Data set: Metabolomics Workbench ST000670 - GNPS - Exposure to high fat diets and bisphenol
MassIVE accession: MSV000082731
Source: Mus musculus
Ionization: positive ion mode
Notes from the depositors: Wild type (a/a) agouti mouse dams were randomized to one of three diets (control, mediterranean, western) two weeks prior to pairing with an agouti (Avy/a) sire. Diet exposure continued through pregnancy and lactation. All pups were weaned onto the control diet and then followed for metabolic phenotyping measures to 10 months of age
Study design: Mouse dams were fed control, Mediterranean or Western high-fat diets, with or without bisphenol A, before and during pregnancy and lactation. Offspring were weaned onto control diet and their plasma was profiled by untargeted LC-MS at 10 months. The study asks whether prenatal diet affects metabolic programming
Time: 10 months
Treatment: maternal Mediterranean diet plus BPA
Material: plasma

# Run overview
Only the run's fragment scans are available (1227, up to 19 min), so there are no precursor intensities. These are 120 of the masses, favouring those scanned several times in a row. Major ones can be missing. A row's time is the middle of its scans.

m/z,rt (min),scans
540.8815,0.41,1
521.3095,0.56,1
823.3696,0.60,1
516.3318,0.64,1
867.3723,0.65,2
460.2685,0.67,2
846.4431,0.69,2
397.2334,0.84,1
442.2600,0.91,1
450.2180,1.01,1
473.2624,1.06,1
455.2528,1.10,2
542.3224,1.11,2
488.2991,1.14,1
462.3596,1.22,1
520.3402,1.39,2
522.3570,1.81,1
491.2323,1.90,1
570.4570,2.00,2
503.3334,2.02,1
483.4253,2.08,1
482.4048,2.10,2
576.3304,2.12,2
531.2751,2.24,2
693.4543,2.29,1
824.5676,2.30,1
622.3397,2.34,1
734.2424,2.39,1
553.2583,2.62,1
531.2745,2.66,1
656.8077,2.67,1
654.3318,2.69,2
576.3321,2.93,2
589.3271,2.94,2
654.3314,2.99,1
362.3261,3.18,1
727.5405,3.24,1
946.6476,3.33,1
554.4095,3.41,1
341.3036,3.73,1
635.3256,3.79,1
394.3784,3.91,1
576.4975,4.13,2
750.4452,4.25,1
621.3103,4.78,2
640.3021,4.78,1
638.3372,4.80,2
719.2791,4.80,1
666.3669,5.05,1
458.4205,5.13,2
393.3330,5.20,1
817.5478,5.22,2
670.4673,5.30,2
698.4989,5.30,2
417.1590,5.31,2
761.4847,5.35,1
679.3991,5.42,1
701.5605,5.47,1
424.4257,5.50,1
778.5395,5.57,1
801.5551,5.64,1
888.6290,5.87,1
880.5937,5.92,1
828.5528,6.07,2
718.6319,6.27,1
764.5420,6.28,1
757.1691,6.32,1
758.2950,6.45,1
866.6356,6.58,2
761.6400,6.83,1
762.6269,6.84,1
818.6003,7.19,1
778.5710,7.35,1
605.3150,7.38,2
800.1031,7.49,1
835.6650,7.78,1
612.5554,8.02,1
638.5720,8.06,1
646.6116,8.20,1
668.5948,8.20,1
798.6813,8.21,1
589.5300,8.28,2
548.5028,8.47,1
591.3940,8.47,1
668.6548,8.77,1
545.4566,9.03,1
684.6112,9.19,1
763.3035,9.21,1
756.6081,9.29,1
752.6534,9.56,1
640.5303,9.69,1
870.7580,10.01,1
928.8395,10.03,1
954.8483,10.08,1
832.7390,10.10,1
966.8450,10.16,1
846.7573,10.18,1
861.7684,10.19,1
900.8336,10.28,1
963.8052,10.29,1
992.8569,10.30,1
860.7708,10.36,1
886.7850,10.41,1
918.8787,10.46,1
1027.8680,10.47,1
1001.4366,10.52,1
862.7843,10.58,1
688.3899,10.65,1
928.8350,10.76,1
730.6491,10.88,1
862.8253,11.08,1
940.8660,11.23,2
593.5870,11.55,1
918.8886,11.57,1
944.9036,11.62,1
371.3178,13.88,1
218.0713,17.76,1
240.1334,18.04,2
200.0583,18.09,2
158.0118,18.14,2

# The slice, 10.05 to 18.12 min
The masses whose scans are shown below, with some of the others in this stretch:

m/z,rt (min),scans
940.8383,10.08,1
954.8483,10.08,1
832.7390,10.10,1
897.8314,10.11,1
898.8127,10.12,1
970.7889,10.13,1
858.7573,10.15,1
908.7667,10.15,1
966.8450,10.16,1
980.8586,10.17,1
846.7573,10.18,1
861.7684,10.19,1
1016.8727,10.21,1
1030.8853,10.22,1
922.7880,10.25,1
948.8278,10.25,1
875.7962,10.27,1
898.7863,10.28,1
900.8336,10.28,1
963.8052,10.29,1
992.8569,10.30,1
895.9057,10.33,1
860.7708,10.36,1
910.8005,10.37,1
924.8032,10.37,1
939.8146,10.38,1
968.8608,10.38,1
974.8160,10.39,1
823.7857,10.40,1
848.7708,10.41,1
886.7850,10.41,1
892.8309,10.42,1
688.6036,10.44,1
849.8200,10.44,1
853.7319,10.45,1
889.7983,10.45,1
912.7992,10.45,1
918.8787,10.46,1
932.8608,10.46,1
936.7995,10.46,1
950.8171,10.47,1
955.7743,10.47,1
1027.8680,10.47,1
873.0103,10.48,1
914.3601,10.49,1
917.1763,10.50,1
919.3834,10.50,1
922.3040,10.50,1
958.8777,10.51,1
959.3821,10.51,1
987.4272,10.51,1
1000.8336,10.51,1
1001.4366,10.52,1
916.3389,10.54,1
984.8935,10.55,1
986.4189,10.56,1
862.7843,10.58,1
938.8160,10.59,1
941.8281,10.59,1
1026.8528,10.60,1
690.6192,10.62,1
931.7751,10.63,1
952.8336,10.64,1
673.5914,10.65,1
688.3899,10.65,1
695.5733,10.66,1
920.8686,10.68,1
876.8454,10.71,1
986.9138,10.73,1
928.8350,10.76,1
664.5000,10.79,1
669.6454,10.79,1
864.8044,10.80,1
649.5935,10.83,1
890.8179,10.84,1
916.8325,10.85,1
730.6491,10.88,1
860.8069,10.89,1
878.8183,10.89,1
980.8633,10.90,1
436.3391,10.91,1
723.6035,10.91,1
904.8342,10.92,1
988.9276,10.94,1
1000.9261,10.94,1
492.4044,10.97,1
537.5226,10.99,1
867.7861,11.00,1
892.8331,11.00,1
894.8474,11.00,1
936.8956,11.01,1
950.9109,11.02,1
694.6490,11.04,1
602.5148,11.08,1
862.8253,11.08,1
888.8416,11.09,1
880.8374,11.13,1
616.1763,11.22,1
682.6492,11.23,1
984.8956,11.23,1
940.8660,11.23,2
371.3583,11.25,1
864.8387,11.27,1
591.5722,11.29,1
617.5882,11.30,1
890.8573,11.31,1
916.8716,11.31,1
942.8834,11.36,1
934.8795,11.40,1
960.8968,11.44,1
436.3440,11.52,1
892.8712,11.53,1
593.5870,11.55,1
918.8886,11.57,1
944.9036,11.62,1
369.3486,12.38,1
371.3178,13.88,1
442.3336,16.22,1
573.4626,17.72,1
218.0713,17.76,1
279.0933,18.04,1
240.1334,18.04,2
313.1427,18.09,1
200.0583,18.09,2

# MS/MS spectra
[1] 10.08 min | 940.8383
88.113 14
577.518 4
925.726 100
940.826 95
Ion formula probably C60H110NO6+. A better scan would help confirm this.

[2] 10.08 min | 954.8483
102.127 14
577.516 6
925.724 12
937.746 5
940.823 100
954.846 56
Ion formula probably C61H112NO6+. A better scan would help confirm this. Much of the strong signal is not assigned to this ion.

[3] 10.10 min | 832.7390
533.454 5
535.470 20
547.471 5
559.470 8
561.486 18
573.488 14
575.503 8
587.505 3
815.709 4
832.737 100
triacylglycerol; TG 49:3; C52H94O6; [M+NH4]+.
Annotated peaks:
- 533.454 C34H61O4+
- 535.470 C34H63O4+
- 547.471 C35H63O4+
- 559.470 C36H63O4+
- 561.486 C36H65O4+
- 573.488 C37H65O4+
- 575.503 C37H67O4+
- 587.505 C38H67O4+
- 815.709 C52H95O6+ (loss of NH3)
- 832.737 precursor

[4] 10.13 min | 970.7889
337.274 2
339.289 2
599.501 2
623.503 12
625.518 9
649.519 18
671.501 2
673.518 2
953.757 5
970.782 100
Level 3: TG 60:11 | C63H100O6 | [M+NH4]+.
Annotated peaks:
- 337.274 C21H37O3+
- 339.289 C21H39O3+
- 599.501 C39H67O4+
- 623.503 C41H67O4+
- 625.518 C41H69O4+
- 649.519 C43H69O4+
- 671.501 C45H67O4+
- 673.518 C45H69O4+
- 953.757 C63H101O6+ (loss of NH3)
- 970.782 precursor

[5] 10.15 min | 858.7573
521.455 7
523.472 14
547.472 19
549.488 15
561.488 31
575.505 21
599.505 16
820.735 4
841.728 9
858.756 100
Lipid: TG 51:4 (C54H96O6, [M+NH4]+).
Annotated peaks:
- 521.455 C33H61O4+
- 523.472 C33H63O4+
- 547.472 C35H63O4+
- 549.488 C35H65O4+
- 561.488 C36H65O4+
- 575.505 C37H67O4+
- 599.505 C39H67O4+
- 820.735 C51H98NO6+ (loss of C3H2)
- 841.728 C54H97O6+ (loss of NH3)
- 858.756 precursor

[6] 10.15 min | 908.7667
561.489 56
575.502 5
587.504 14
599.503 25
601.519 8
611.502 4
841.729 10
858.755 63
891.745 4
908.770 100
Composition C58H102NO6+; not identified further. (p = 0.95). Likely class: Glycerolipids.
Annotated peaks:
- 561.489 C36H65O4+
- 575.502 C37H67O4+
- 587.504 C38H67O4+
- 599.503 C39H67O4+
- 601.519 C39H69O4+
- 611.502 C40H67O4+
- 841.729 C54H97O6+ (loss of C4H5N)
- 858.755 C54H100NO6+ (loss of C4H2)
- 891.745 C58H99O6+ (loss of NH3)
- 908.770 precursor

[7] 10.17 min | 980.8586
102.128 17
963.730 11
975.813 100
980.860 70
Ion formula probably C63H114NO6+. A better scan would help confirm this. Much of the strong signal is not assigned to this ion.

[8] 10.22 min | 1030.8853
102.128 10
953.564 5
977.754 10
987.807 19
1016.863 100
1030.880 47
Ion formula probably C67H116NO6+. A better scan would help confirm this. (p = 0.75).
Annotated peaks:
- 1016.863 C66H114NO6+ (loss of CH2)
- 1030.880 precursor

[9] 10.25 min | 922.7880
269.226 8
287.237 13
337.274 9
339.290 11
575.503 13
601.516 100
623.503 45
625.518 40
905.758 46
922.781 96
Level 3: TG 56:7 | C59H100O6 | [M+NH4]+.
Annotated peaks:
- 269.226 C20H29+
- 287.237 C20H31O+
- 337.274 C21H37O3+
- 339.290 C21H39O3+
- 575.503 C37H67O4+
- 601.516 C39H69O4+
- 623.503 C41H67O4+
- 625.518 C41H69O4+
- 905.758 C59H101O6+ (loss of NH3)
- 922.781 precursor

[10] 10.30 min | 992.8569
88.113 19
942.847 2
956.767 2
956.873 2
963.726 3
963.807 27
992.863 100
Ion formula probably C64H114NO6+. A better scan would help confirm this.

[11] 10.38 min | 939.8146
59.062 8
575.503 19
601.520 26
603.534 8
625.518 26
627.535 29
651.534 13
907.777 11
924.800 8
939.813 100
Composition C59H107N2O6+; not identified further. This ion alone may not settle the call. (p = 0.92).
Annotated peaks:
- 601.520 C39H69O4+
- 939.813 precursor

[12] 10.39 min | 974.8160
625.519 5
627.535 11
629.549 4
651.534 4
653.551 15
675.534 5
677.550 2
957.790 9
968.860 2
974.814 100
Lipid: TG 60:9 (C63H104O6, [M+NH4]+).
Annotated peaks:
- 625.519 C41H69O4+
- 627.535 C41H71O4+
- 629.549 C41H73O4+
- 651.534 C43H71O4+
- 653.551 C43H73O4+
- 675.534 C45H71O4+
- 677.550 C45H73O4+
- 957.790 C63H105O6+ (loss of NH3)
- 974.814 precursor

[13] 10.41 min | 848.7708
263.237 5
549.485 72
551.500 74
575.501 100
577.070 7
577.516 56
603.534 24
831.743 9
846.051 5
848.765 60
Lipid: TG 50:2 (C53H98O6, [M+NH4]+).
Annotated peaks:
- 263.237 C18H31O+
- 549.485 C35H65O4+
- 551.500 C35H67O4+
- 575.501 C37H67O4+
- 577.516 C37H69O4+
- 603.534 C39H71O4+
- 831.743 C53H99O6+ (loss of NH3)
- 848.765 precursor

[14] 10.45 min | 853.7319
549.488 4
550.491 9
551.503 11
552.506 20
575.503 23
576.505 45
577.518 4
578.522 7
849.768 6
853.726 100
Appears at about the same time as scan 13, and together they fit one molecule, C53H98O6, as [M+NH4]+ there and [M+Na]+ here. The ion is then C53H98NaO6+.

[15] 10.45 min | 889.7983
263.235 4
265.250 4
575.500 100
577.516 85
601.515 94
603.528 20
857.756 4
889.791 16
Ion formula probably C56H106NO6+.

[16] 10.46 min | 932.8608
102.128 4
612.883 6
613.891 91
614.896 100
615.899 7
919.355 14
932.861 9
Composition C59H114NO6+; not identified further. A better scan would help confirm this. Much of the strong signal is not assigned to this ion.

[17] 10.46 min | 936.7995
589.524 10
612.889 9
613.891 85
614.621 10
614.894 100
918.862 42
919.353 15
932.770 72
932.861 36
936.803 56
Ion formula probably C60H106NO6+. A better scan would help confirm this. Much of the strong signal is not assigned to this ion.

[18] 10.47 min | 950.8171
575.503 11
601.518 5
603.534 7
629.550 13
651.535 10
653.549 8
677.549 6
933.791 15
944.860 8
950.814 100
[M+NH4]+ of TG 58:7, C61H104O6 (rule-based lipid annotation).
Annotated peaks:
- 575.503 C37H67O4+
- 601.518 C39H69O4+
- 603.534 C39H71O4+
- 629.550 C41H73O4+
- 651.535 C43H71O4+
- 653.549 C43H73O4+
- 677.549 C45H73O4+
- 933.791 C61H105O6+ (loss of NH3)
- 950.814 precursor

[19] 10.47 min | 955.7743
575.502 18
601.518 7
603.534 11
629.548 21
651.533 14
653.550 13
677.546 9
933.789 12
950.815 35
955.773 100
Appears at about the same time as scan 18, and together they fit one molecule, C61H104O6, as [M+NH4]+ there and [M+Na]+ here. So this ion is probably C61H104NaO6+.

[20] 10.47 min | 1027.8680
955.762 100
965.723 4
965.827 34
Ion formula probably C66H116NaO6+.

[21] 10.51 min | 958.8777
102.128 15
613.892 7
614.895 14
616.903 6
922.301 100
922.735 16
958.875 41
Composition C61H116NO6+; not identified further. A better scan would help confirm this. Much of the strong signal is not assigned to this ion.

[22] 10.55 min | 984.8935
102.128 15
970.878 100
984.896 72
Ion formula probably C63H118NO6+. (p = 0.81).
Annotated peaks:
- 970.878 C62H116NO6+ (loss of CH2)
- 984.896 precursor

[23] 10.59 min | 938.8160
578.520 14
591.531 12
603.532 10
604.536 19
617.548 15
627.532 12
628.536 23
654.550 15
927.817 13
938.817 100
Ion formula probably C60H108NO6+. (p = 0.85).
Annotated peaks:
- 591.531 C38H71O4+
- 603.532 C39H71O4+
- 617.548 C40H73O4+
- 627.532 C41H71O4+
- 654.550 C42H72NO4+
- 938.817 precursor

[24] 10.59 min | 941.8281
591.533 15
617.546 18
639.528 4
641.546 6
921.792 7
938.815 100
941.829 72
Ion formula probably C59H109N2O6+. This ion alone may not settle the call.

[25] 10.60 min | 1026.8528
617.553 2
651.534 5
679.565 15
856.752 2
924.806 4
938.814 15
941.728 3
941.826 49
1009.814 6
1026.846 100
Ion formula probably C67H112NO6+. (p = 0.76). Likely class: Glycerolipids.
Annotated peaks:
- 651.534 C43H71O4+
- 679.565 C45H75O4+
- 856.752 C58H98NO3+ (loss of C9H14O3)
- 924.806 C59H106NO6+ (loss of C8H6)
- 941.826 C64H109O4+ (loss of C3H3NO2)
- 1026.846 precursor

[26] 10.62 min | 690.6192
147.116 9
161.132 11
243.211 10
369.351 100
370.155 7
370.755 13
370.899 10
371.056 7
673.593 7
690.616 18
Fragments are those of a cholesteryl ester. Mass fits CE 20:4, C47H76O2, as [M+NH4]+. The chain is known only by its carbons and double bonds.
Annotated peaks:
- 147.116 C11H15+
- 161.132 C12H17+
- 243.211 C18H27+
- 369.351 C27H45+
- 673.593 C47H77O2+ (loss of NH3)
- 690.616 precursor

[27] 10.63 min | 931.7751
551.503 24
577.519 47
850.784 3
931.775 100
Ion formula probably C61H103O6+.
Annotated peaks:
- 551.503 C35H67O4+
- 577.519 C37H69O4+
- 931.775 precursor

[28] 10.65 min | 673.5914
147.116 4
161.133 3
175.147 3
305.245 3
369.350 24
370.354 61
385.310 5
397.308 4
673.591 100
Elutes with scan 26, and the two masses fit one molecule, C47H76O2, as [M+NH4]+ there and [M+H]+ here. The ion is then C47H77O2+.

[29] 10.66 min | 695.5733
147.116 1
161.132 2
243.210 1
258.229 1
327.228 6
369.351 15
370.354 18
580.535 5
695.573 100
Elutes with scan 26, and together they fit one molecule, C47H76O2, as [M+NH4]+ there and [M+Na]+ here. That would make the ion C47H76NaO2+.

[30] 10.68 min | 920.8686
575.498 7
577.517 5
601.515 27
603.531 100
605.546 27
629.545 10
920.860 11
Ion formula probably C58H114NO6+. Much of the strong signal is not assigned to this ion.

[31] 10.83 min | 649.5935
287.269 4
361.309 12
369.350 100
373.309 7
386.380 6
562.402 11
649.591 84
A weak lead: CE 18:2, C45H76O2, [M+H]+. (p = 0.55).
Annotated peaks:
- 361.309 C24H41O2+
- 369.350 C27H45+
- 373.309 C25H41O2+
- 649.591 precursor

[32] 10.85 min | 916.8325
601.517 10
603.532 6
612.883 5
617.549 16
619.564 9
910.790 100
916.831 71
Composition C58H110NO6+; not identified further. A better scan would help confirm this. Much of the strong signal is not assigned to this ion.

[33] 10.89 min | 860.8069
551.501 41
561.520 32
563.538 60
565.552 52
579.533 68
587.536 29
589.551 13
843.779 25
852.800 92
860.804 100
Composition C55H106NO5+; not identified further. A better scan would help confirm this. (p = 0.90).
Annotated peaks:
- 551.501 C35H67O4+
- 561.520 C37H69O3+
- 563.538 C37H71O3+
- 565.552 C37H73O3+
- 579.533 C37H71O4+
- 587.536 C39H71O3+
- 589.551 C39H73O3+
- 843.779 C55H103O5+ (loss of NH3)
- 860.804 precursor

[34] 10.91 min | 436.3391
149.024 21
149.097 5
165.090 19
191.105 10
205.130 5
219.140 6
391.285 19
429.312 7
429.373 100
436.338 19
Ion formula probably C26H46NO4+. A better scan would help confirm this. Much of the strong signal is not assigned to this ion.

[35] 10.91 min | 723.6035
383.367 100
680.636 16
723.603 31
A weak lead: CE 22:4, C49H80O2, [M+Na]+. This ion alone may not settle the call. (p = 0.63)

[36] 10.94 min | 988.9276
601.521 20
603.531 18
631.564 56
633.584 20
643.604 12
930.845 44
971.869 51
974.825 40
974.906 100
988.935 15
Ion formula probably C63H122NO6+. A better scan would help confirm this. (p = 0.70).
Annotated peaks:
- 603.531 C39H71O4+
- 631.564 C41H75O4+
- 633.584 C41H77O4+
- 643.604 C43H79O3+
- 930.845 C59H112NO6+ (loss of C4H10)
- 974.906 C62H120NO6+ (loss of CH2)
- 988.935 precursor

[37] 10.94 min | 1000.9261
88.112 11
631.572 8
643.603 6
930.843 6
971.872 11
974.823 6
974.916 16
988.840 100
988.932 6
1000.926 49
Ion formula probably C64H122NO6+. A better scan would help confirm this. Much of the strong signal is not assigned to this ion.

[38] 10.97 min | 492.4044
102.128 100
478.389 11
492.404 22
Ion formula probably C30H54NO4+. (p = 0.74).
Annotated peaks:
- 102.128 C6H16N+
- 478.389 C29H52NO4+ (loss of CH2)
- 492.404 precursor

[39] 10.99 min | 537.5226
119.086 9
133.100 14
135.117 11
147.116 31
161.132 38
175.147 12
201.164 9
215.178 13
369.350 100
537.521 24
Small ions: 147.116 C11H15+, 135.117 C10H15+, 119.086 C9H11+. Tentative formulas, best first: C35H69O3+, score 0.23.

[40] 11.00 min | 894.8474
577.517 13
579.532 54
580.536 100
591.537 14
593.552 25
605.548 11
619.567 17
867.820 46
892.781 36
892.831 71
Composition C56H112NO6+; not identified further.

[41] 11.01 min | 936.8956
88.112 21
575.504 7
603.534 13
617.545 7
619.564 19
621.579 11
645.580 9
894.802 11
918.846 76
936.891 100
Composition C59H118NO6+; not identified further.

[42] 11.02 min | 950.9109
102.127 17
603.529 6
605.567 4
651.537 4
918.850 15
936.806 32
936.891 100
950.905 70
Ion formula probably C60H120NO6+. (p = 0.77).
Annotated peaks:
- 936.891 C59H118NO6+ (loss of CH2)
- 950.905 precursor

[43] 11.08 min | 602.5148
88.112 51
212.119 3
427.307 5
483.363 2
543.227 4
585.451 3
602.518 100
Small ions: 88.112 C5H14N+. Tentative formulas, best first: C38H68NO4+, score 0.29.

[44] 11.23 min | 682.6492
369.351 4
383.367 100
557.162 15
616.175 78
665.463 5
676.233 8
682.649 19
[M+NH4]+ of C46H80O2; probably SE 28:1/18:1, CCCCCCCCC=CCCCCCCCC(=O)OC1CCC2(C)C(=CCC3C2CCC2(C)C(C(C)CCC(C)C(C)C)CCC32)C1 or a near isomer. (p = 0.78). Likely class: Steroids and steroid derivatives.
Annotated peaks:
- 369.351 C27H45+
- 383.367 C28H47+
- 682.649 precursor
Structure candidates for C46H80O2 [M+NH4]+, most likely first:
- SE 28:1/18:1, CCCCCCCCC=CCCCCCCCC(=O)OC1CCC2(C)C(=CCC3C2CCC2(C)C(C(C)CCC(C)C(C)C)CCC32)C1, p=0.26
- CCCCCCCCC=CCCCCCCCC(=O)OC1CCC2(C)C(=CCC3C2CCC2(C)C(C(C)CCCC(C)CC)CCC32)C1, p=0.04
- none of these, p=0.70

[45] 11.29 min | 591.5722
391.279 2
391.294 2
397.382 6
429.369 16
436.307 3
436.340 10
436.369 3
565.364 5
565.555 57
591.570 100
Tentative formulas, best first: C39H75O3+, score 0.38.

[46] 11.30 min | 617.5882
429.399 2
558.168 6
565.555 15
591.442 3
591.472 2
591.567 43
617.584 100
Tentative formulas, best first: C41H77O3+, score 0.61. The first would be C41H76O3 as [M+H]+. Assuming C41H77O3+: fragments: 591.567 C39H75O3+, 565.555 C37H73O3+.

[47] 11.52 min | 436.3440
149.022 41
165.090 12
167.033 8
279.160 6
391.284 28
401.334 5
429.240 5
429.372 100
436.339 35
Ion formula probably C26H46NO4+.

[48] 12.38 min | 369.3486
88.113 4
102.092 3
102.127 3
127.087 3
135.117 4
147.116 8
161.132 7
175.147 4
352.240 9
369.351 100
Small ions: 161.132 C12H17+, 135.117 C10H15+, 102.127 C6H16N+, 102.092 C5H12NO+, 88.113 C5H14N+.

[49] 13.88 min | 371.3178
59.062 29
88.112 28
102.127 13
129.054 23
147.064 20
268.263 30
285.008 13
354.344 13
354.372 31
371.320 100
Small ions: 102.127 C6H16N+, 88.112 C5H14N+.

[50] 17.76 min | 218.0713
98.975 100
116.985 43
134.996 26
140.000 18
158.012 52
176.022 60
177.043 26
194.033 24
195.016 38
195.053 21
Reads as calcium adduct ion (CaC7H16NO4+). (p = 0.69)

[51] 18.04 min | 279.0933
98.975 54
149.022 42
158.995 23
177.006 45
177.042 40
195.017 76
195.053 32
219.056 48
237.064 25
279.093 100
Reads as calcium adduct ion (CaC10H23O4S+). (p = 0.68)

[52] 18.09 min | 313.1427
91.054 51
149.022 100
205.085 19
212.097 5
[M+H]+ of C19H20O4; probably Benzyl butyl phthalate, CCCCOC(=O)c1ccccc1C(=O)OCc1ccccc1 or a near isomer. (p = 0.81). Likely class: Benzene and substituted derivatives.
Annotated peaks:
- 91.054 C7H7+
- 149.022 C8H5O3+ (loss of C11H16O)
- 205.085 C12H13O3+ (loss of C7H8O)
Structure candidates for C19H20O4 [M+H]+, most likely first:
- Benzyl butyl phthalate, CCCCOC(=O)c1ccccc1C(=O)OCc1ccccc1, p=0.45
- none of these, p=0.55

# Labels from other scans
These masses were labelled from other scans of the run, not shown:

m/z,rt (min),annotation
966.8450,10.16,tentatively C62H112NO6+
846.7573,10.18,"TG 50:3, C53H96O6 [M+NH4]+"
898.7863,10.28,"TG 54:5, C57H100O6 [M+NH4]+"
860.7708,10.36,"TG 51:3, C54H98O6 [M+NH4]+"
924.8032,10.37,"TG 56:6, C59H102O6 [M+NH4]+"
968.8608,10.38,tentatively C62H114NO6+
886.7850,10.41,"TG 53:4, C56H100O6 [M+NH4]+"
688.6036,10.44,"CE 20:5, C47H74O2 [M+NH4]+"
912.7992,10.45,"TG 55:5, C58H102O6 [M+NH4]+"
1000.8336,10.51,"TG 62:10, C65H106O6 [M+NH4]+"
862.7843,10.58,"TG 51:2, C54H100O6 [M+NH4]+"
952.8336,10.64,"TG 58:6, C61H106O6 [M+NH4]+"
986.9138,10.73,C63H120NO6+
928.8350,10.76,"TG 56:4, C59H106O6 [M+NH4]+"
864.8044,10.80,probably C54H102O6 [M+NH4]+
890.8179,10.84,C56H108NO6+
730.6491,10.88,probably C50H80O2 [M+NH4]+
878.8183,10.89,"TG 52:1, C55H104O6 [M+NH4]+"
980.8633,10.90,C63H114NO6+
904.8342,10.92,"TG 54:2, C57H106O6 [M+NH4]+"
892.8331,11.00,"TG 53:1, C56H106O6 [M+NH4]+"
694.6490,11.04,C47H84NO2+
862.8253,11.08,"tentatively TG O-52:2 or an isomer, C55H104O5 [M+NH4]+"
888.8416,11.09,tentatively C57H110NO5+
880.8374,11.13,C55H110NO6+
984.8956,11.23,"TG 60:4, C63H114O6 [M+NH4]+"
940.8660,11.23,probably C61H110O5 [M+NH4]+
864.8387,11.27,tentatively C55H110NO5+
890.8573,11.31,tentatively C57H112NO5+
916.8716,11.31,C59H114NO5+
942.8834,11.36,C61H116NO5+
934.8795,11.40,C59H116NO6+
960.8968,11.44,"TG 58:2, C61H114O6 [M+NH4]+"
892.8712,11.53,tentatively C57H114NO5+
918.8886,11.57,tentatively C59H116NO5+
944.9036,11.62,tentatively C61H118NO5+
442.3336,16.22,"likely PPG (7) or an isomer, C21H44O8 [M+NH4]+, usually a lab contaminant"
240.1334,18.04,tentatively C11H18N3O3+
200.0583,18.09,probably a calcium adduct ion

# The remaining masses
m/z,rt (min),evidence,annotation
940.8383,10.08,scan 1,tentatively C60H110NO6+
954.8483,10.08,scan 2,tentatively C61H112NO6+ (the spectrum may be mixed)
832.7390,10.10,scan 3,"TG 49:3, C52H94O6 [M+NH4]+"
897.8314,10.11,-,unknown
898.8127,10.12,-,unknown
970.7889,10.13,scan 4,"TG 60:11, C63H100O6 [M+NH4]+"
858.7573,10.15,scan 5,"TG 51:4, C54H96O6 [M+NH4]+"
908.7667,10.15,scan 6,C58H102NO6+
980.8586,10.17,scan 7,tentatively C63H114NO6+ (the spectrum may be mixed)
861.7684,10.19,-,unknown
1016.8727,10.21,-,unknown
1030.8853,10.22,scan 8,tentatively C67H116NO6+
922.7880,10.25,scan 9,"TG 56:7, C59H100O6 [M+NH4]+"
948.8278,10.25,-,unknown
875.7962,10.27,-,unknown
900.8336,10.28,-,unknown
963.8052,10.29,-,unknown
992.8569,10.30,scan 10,tentatively C64H114NO6+
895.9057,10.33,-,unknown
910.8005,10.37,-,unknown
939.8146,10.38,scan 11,probably C59H107N2O6+
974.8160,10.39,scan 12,"TG 60:9, C63H104O6 [M+NH4]+"
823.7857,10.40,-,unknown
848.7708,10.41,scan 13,"TG 50:2, C53H98O6 [M+NH4]+"
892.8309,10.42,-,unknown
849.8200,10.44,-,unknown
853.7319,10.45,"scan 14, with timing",probably [M+Na]+ of the molecule that gives 848.7708 (TG 50:2)
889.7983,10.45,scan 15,perhaps an isotope peak of C56H106NO6+
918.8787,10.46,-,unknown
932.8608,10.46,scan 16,probably C59H114NO6+ (the spectrum may be mixed)
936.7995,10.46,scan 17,tentatively C60H106NO6+ (the spectrum may be mixed)
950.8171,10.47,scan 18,"TG 58:7, C61H104O6 [M+NH4]+"
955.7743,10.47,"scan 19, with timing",probably [M+Na]+ of the molecule that gives 950.8171 (TG 58:7)
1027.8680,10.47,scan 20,tentatively C66H116NaO6+
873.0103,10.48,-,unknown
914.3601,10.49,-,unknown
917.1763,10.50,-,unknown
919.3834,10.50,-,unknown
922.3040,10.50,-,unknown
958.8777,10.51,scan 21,probably C61H116NO6+ (the spectrum may be mixed)
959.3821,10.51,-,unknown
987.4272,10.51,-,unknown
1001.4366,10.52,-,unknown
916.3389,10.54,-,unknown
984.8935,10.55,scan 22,tentatively C63H118NO6+
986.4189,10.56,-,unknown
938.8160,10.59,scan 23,tentatively C60H108NO6+
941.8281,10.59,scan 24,tentatively C59H109N2O6+
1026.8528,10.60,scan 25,tentatively C67H112NO6+
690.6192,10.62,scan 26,"CE 20:4, C47H76O2 [M+NH4]+"
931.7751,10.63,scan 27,tentatively C61H103O6+
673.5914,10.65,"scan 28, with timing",probably [M+H]+ of the molecule that gives 690.6192 (CE 20:4)
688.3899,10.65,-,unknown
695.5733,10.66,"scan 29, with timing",probably [M+Na]+ of the molecule that gives 690.6192 (CE 20:4)
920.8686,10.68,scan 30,tentatively C58H114NO6+ (the spectrum may be mixed)
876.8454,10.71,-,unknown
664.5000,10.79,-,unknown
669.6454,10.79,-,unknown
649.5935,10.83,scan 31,"tentatively CE 18:2, C45H76O2 [M+H]+"
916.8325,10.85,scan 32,probably C58H110NO6+ (the spectrum may be mixed)
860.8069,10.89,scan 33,probably C55H106NO5+
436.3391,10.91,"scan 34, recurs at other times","tentatively C26H46NO4+ (the spectrum may be mixed) (perhaps background, or a peak's tail)"
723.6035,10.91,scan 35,"tentatively CE 22:4, C49H80O2 [M+Na]+"
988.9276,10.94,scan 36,tentatively C63H122NO6+
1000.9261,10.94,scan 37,tentatively C64H122NO6+ (the spectrum may be mixed)
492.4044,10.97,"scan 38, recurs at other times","tentatively C30H54NO4+ (perhaps background, or a peak's tail)"
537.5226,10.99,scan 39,unknown
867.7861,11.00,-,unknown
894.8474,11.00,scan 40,probably C56H112NO6+
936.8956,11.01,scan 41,probably C59H118NO6+
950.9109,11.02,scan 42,tentatively C60H120NO6+
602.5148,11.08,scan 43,unknown
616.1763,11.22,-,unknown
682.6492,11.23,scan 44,"likely SE 28:1/18:1 or an isomer, C46H80O2 [M+NH4]+"
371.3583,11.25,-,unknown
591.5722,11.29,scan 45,unknown
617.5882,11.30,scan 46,unknown
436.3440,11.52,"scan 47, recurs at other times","tentatively C26H46NO4+ (perhaps background, or a peak's tail)"
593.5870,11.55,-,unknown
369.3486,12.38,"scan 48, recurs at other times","unknown (perhaps background, or a peak's tail)"
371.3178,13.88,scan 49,unknown
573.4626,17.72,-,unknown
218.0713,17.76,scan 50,probably a calcium adduct ion
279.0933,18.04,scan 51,probably a calcium adduct ion
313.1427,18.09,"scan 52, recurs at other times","likely Benzyl butyl phthalate or an isomer, C19H20O4 [M+H]+, usually a lab contaminant (perhaps background, or a peak's tail)"

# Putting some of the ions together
- At 10.41 min, 2 masses probably come from one molecule, TG 50:2 (C53H98O6): 848.7708 [M+NH4]+ and 853.7319 [M+Na]+.
- At 10.47 min, 2 masses probably come from one molecule, TG 58:7 (C61H104O6): 950.8171 [M+NH4]+ and 955.7743 [M+Na]+.
- At 10.62 min, 3 masses probably come from one molecule, CE 20:4 (C47H76O2): 690.6192 [M+NH4]+, 673.5914 [M+H]+ and 695.5733 [M+Na]+.